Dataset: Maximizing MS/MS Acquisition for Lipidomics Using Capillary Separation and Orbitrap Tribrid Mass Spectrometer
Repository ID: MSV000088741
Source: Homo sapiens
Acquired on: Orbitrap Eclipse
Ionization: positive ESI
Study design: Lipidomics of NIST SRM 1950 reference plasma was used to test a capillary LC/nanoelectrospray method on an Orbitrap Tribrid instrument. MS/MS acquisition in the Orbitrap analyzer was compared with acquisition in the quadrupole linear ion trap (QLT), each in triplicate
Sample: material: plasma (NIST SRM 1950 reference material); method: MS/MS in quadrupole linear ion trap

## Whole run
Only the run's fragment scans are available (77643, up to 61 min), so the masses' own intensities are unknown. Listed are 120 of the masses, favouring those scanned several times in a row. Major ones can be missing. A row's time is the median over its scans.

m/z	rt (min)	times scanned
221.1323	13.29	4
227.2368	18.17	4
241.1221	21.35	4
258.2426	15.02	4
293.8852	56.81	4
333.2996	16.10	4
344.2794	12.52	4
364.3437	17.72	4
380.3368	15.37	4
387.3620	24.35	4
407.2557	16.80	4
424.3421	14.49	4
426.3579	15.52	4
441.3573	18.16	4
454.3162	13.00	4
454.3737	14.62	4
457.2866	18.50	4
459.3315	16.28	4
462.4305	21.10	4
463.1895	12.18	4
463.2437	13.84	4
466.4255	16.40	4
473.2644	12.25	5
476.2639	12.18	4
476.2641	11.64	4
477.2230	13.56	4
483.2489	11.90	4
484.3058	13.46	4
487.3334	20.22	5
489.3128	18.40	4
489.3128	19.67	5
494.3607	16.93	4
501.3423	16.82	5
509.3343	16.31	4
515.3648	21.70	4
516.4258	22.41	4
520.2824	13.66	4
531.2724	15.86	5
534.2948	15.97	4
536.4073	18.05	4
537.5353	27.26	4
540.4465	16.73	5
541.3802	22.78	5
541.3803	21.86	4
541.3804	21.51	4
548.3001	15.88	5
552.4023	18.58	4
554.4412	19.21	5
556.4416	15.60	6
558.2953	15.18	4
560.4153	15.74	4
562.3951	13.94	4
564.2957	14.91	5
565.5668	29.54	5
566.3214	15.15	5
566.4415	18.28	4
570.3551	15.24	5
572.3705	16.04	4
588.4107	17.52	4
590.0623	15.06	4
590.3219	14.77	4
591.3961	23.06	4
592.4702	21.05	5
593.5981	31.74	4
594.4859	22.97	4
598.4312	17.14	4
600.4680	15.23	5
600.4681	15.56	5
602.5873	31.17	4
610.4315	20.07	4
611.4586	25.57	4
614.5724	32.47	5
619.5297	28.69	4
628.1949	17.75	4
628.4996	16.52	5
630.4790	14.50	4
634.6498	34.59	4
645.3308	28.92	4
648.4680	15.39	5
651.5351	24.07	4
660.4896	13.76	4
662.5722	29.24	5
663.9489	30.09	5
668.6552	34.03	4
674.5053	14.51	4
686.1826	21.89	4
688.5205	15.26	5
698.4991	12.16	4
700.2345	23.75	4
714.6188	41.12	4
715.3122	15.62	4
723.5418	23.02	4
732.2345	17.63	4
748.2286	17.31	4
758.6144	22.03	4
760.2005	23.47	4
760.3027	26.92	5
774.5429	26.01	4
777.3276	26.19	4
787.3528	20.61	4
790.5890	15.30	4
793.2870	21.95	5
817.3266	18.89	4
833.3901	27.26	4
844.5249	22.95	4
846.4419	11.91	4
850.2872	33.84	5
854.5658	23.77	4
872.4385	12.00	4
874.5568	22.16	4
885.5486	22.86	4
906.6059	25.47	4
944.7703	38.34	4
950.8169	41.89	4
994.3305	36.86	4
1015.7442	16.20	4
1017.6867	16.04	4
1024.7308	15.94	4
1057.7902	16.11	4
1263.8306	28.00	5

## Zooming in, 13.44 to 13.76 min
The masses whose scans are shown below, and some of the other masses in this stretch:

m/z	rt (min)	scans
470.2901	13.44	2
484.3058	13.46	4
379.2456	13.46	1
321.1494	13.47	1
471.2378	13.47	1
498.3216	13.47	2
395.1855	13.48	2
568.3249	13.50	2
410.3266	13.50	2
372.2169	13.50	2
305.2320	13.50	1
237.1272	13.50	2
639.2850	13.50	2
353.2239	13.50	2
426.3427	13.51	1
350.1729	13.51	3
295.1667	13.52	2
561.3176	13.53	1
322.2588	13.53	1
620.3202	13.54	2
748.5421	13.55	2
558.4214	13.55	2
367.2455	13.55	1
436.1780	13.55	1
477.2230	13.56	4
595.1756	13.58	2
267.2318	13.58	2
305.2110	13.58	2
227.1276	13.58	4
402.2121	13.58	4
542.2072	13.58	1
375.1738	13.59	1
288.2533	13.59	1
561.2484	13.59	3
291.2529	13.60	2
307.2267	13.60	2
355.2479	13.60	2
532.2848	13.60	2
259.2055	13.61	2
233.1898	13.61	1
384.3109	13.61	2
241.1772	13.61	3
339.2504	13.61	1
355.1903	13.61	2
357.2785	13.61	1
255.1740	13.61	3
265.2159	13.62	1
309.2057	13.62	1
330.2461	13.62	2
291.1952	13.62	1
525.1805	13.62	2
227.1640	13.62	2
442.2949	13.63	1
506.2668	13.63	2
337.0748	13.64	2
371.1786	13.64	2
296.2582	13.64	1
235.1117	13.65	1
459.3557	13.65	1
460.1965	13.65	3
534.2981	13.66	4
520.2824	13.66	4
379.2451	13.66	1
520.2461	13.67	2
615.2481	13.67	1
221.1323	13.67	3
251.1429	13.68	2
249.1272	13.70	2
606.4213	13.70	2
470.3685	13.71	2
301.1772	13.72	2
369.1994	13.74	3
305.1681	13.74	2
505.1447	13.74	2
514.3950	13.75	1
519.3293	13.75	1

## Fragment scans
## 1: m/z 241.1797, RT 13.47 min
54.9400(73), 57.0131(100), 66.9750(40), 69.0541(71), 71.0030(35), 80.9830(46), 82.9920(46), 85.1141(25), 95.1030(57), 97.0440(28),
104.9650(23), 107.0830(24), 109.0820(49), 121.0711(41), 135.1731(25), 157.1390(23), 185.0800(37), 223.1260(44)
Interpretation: No confident match or formula.

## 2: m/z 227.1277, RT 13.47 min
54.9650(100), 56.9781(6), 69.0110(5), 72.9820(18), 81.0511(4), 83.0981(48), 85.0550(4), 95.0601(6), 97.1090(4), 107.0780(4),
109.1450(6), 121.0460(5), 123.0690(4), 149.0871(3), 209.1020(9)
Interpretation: The ion is C12H19O4+. This scan alone may not settle the call. Much of the strong signal is not assigned to this ion.

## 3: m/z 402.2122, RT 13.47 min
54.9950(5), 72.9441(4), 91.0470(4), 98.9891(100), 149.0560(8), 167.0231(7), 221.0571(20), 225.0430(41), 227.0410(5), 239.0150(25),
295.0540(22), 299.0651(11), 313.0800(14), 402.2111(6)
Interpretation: Likely siloxane background ion. This scan alone may not settle the call.

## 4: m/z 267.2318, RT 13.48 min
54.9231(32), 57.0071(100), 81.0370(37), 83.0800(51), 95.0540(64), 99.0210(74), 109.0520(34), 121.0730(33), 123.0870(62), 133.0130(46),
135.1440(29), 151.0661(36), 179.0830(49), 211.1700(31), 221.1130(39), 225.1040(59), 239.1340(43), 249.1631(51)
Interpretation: Tentative composition C17H31O2+. Much of the strong signal is not assigned to this ion.

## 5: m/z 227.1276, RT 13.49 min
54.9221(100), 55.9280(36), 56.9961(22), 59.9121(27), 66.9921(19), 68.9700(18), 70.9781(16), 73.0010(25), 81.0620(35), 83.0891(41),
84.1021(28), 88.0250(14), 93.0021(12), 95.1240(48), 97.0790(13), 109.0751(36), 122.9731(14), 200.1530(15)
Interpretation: The ion is C12H19O4+. This scan alone may not settle the call. Much of the strong signal is not assigned to this ion.

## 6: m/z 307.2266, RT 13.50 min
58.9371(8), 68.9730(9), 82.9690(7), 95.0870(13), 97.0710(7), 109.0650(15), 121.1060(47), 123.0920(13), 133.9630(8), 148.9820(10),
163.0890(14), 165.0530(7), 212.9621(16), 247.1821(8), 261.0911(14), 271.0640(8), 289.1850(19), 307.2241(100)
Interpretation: Tentative composition C19H31O3+. The call may need more than this one scan. Much of the strong signal is not assigned to this ion.

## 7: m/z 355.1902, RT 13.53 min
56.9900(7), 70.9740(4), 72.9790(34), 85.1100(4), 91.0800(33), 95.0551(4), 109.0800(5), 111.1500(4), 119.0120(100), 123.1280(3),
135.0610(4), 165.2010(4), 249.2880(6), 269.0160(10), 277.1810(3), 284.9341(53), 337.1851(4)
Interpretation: Tentative composition C22H27O4+.

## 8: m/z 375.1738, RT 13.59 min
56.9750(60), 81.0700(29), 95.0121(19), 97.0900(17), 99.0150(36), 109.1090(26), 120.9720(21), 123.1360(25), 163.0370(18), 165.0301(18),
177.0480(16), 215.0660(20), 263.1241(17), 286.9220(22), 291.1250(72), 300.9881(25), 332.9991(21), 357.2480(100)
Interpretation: No confident match or formula.

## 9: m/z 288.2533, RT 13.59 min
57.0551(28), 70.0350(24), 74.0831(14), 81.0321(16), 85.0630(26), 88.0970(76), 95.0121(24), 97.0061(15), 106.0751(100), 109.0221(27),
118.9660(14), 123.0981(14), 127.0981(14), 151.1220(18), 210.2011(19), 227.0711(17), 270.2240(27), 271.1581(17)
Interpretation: Tentative composition C16H34NO3+. Much of the strong signal is not assigned to this ion.

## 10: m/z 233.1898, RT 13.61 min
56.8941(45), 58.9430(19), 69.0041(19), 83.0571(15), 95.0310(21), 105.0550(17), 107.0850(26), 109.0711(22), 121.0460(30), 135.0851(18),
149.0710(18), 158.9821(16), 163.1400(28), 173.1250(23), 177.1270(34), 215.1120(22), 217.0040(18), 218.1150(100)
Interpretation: Neutral losses: C4H8 to 177.1270.

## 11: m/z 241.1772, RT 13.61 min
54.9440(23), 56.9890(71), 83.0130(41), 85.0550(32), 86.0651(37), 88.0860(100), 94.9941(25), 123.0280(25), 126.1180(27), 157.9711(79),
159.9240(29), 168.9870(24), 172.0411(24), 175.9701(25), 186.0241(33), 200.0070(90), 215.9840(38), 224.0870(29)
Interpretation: Unassigned.

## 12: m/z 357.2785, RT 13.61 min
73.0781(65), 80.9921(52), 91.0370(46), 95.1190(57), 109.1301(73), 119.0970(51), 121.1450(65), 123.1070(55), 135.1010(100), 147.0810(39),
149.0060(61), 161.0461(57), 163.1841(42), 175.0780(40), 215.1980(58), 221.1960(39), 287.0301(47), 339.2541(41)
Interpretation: Unassigned.

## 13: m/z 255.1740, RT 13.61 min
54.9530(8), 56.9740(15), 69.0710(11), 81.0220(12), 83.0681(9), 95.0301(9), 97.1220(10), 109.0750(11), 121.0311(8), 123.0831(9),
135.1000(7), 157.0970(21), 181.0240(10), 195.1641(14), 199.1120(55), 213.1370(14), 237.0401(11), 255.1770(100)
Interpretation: Not annotated.

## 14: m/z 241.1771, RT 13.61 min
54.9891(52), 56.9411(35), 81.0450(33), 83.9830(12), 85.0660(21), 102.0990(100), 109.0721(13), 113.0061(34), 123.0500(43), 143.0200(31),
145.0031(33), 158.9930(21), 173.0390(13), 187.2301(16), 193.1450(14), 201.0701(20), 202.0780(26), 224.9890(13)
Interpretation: Not annotated.

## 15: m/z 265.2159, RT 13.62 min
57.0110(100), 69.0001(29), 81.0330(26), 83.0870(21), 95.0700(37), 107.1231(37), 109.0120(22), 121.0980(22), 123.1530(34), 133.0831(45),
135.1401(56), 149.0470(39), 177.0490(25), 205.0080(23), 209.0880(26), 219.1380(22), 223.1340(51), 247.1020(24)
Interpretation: No annotation.

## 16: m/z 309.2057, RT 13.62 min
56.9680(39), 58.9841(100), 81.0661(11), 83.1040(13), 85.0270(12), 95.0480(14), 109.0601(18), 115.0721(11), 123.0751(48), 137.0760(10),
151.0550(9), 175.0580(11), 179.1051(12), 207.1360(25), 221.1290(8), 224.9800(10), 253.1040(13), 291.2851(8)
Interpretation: The ion is C18H29O4+. This scan alone may not settle the call. Much of the strong signal is not assigned to this ion.

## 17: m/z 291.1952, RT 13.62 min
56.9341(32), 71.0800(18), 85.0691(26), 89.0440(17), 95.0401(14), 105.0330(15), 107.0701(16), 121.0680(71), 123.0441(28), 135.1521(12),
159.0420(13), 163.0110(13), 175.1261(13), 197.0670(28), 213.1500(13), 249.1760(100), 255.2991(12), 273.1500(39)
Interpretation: No confident match or formula.

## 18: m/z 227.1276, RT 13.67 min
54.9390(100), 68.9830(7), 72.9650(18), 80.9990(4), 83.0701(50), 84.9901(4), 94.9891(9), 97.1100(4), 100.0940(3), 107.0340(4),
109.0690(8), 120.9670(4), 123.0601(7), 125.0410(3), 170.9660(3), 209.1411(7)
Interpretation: The ion is C12H19O4+. This scan alone may not settle the call. Much of the strong signal is not assigned to this ion.

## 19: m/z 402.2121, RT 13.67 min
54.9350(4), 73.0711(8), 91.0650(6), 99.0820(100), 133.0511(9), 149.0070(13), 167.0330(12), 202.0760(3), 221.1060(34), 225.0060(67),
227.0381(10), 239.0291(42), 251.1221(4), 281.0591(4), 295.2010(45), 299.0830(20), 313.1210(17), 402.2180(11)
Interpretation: Likely siloxane background ion. This scan alone may not settle the call.

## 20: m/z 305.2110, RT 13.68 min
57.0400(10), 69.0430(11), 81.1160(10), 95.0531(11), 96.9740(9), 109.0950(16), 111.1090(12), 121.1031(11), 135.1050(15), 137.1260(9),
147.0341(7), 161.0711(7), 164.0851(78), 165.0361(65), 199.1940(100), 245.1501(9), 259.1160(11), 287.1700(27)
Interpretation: Tentative composition C19H29O3+. The call may need more than this one scan. Much of the strong signal is not assigned to this ion.

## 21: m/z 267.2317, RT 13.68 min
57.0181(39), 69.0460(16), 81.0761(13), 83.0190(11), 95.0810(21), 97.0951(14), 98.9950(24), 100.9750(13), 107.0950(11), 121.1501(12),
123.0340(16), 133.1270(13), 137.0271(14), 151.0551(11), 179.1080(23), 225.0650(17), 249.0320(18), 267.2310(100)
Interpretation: Tentative composition C17H31O2+. Much of the strong signal is not assigned to this ion.

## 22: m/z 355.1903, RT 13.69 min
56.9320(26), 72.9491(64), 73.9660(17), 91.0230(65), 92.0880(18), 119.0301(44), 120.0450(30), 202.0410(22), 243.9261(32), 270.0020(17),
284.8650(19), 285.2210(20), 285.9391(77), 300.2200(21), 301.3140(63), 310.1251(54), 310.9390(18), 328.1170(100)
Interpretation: Likely siloxane background ion. This scan alone may not settle the call.

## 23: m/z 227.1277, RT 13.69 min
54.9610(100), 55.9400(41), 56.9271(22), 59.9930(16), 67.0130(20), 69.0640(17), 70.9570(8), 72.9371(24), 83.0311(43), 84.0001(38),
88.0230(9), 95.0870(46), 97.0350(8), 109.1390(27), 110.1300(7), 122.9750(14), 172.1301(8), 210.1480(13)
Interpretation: The ion is C12H19O4+. This scan alone may not settle the call. Much of the strong signal is not assigned to this ion.

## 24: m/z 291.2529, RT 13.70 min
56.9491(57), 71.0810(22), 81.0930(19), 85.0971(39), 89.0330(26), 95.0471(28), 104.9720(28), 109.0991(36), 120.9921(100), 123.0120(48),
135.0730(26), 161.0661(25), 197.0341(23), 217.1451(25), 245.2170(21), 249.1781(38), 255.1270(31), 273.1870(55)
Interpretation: Unassigned.

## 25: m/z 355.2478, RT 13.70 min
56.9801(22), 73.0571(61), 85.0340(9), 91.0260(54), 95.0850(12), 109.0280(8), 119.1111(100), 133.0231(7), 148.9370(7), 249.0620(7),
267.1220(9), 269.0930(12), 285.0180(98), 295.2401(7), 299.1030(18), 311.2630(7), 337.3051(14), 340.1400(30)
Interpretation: Tentative composition C20H35O5+. Much of the strong signal is not assigned to this ion.

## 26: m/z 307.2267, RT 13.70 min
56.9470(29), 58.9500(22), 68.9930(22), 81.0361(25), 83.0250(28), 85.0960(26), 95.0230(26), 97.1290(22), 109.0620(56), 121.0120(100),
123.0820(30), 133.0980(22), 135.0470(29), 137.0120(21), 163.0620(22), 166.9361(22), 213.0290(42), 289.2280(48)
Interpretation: Tentative composition C19H31O3+.

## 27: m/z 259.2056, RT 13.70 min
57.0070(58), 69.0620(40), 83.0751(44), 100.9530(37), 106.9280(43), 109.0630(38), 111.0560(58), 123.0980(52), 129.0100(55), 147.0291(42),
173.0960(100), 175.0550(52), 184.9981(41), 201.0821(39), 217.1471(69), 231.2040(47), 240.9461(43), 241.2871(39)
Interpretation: Tentative composition C18H27O+.

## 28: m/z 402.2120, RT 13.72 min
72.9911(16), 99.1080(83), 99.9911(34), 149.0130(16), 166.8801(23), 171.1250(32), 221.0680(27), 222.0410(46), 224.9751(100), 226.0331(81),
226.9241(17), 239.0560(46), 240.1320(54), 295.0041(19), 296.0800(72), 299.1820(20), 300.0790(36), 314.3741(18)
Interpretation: Likely siloxane background ion. This scan alone may not settle the call.

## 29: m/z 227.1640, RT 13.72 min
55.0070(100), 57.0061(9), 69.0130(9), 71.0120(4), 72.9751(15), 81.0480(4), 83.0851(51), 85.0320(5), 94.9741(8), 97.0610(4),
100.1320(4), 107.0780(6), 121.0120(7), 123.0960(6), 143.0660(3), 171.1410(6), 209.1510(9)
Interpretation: Tentative composition C13H23O3+. Much of the strong signal is not assigned to this ion.

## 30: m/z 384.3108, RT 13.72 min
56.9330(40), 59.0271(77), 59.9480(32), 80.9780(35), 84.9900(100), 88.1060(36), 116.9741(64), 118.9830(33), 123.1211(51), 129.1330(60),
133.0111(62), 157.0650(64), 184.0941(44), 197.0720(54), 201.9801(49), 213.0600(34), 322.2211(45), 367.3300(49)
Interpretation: Tentative composition C22H42NO4+.

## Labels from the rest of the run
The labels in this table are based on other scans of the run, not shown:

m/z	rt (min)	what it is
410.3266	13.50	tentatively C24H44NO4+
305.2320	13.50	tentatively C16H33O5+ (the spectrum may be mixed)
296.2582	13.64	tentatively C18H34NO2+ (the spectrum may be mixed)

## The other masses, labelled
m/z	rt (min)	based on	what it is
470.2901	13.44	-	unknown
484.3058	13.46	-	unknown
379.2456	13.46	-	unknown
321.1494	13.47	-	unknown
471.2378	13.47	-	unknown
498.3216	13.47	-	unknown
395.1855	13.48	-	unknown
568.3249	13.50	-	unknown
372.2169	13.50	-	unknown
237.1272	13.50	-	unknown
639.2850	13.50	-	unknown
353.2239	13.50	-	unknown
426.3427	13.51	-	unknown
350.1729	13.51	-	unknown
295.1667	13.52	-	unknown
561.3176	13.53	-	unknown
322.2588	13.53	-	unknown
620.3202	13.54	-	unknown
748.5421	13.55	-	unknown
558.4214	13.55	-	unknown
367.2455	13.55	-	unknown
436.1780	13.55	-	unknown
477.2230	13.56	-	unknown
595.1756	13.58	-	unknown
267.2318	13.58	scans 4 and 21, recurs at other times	tentatively C17H31O2+ (the spectrum may be mixed) (perhaps background, or a peak's tail)
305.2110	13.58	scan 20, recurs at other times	tentatively C19H29O3+ (the spectrum may be mixed) (perhaps background, or a peak's tail)
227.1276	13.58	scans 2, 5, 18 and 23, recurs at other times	probably C12H19O4+ (the spectrum may be mixed) (perhaps background, or a peak's tail)
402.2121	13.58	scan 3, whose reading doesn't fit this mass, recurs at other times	unknown (perhaps background, or a peak's tail)
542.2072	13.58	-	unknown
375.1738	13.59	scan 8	unknown
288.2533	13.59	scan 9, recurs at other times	tentatively C16H34NO3+ (the spectrum may be mixed) (perhaps background, or a peak's tail)
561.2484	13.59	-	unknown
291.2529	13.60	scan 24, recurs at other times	unknown (perhaps background, or a peak's tail)
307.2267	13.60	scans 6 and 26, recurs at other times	tentatively C19H31O3+ (the spectrum may be mixed) (perhaps background, or a peak's tail)
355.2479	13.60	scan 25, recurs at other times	tentatively C20H35O5+ (the spectrum may be mixed) (perhaps background, or a peak's tail)
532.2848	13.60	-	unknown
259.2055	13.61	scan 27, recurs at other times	tentatively C18H27O+ (perhaps background, or a peak's tail)
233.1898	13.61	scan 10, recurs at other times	unknown (perhaps background, or a peak's tail)
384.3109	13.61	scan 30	tentatively C22H42NO4+
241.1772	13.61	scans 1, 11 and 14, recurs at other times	unknown (perhaps background, or a peak's tail)
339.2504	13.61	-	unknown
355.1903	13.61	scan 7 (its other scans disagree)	tentatively C22H27O4+
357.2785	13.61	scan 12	unknown
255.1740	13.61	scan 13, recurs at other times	unknown (perhaps background, or a peak's tail)
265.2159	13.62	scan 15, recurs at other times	unknown (perhaps background, or a peak's tail)
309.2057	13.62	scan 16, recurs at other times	probably C18H29O4+ (the spectrum may be mixed) (perhaps background, or a peak's tail)
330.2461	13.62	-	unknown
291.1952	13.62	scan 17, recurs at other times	unknown (perhaps background, or a peak's tail)
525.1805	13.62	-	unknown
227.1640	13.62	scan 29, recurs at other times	tentatively C13H23O3+ (the spectrum may be mixed) (perhaps background, or a peak's tail)
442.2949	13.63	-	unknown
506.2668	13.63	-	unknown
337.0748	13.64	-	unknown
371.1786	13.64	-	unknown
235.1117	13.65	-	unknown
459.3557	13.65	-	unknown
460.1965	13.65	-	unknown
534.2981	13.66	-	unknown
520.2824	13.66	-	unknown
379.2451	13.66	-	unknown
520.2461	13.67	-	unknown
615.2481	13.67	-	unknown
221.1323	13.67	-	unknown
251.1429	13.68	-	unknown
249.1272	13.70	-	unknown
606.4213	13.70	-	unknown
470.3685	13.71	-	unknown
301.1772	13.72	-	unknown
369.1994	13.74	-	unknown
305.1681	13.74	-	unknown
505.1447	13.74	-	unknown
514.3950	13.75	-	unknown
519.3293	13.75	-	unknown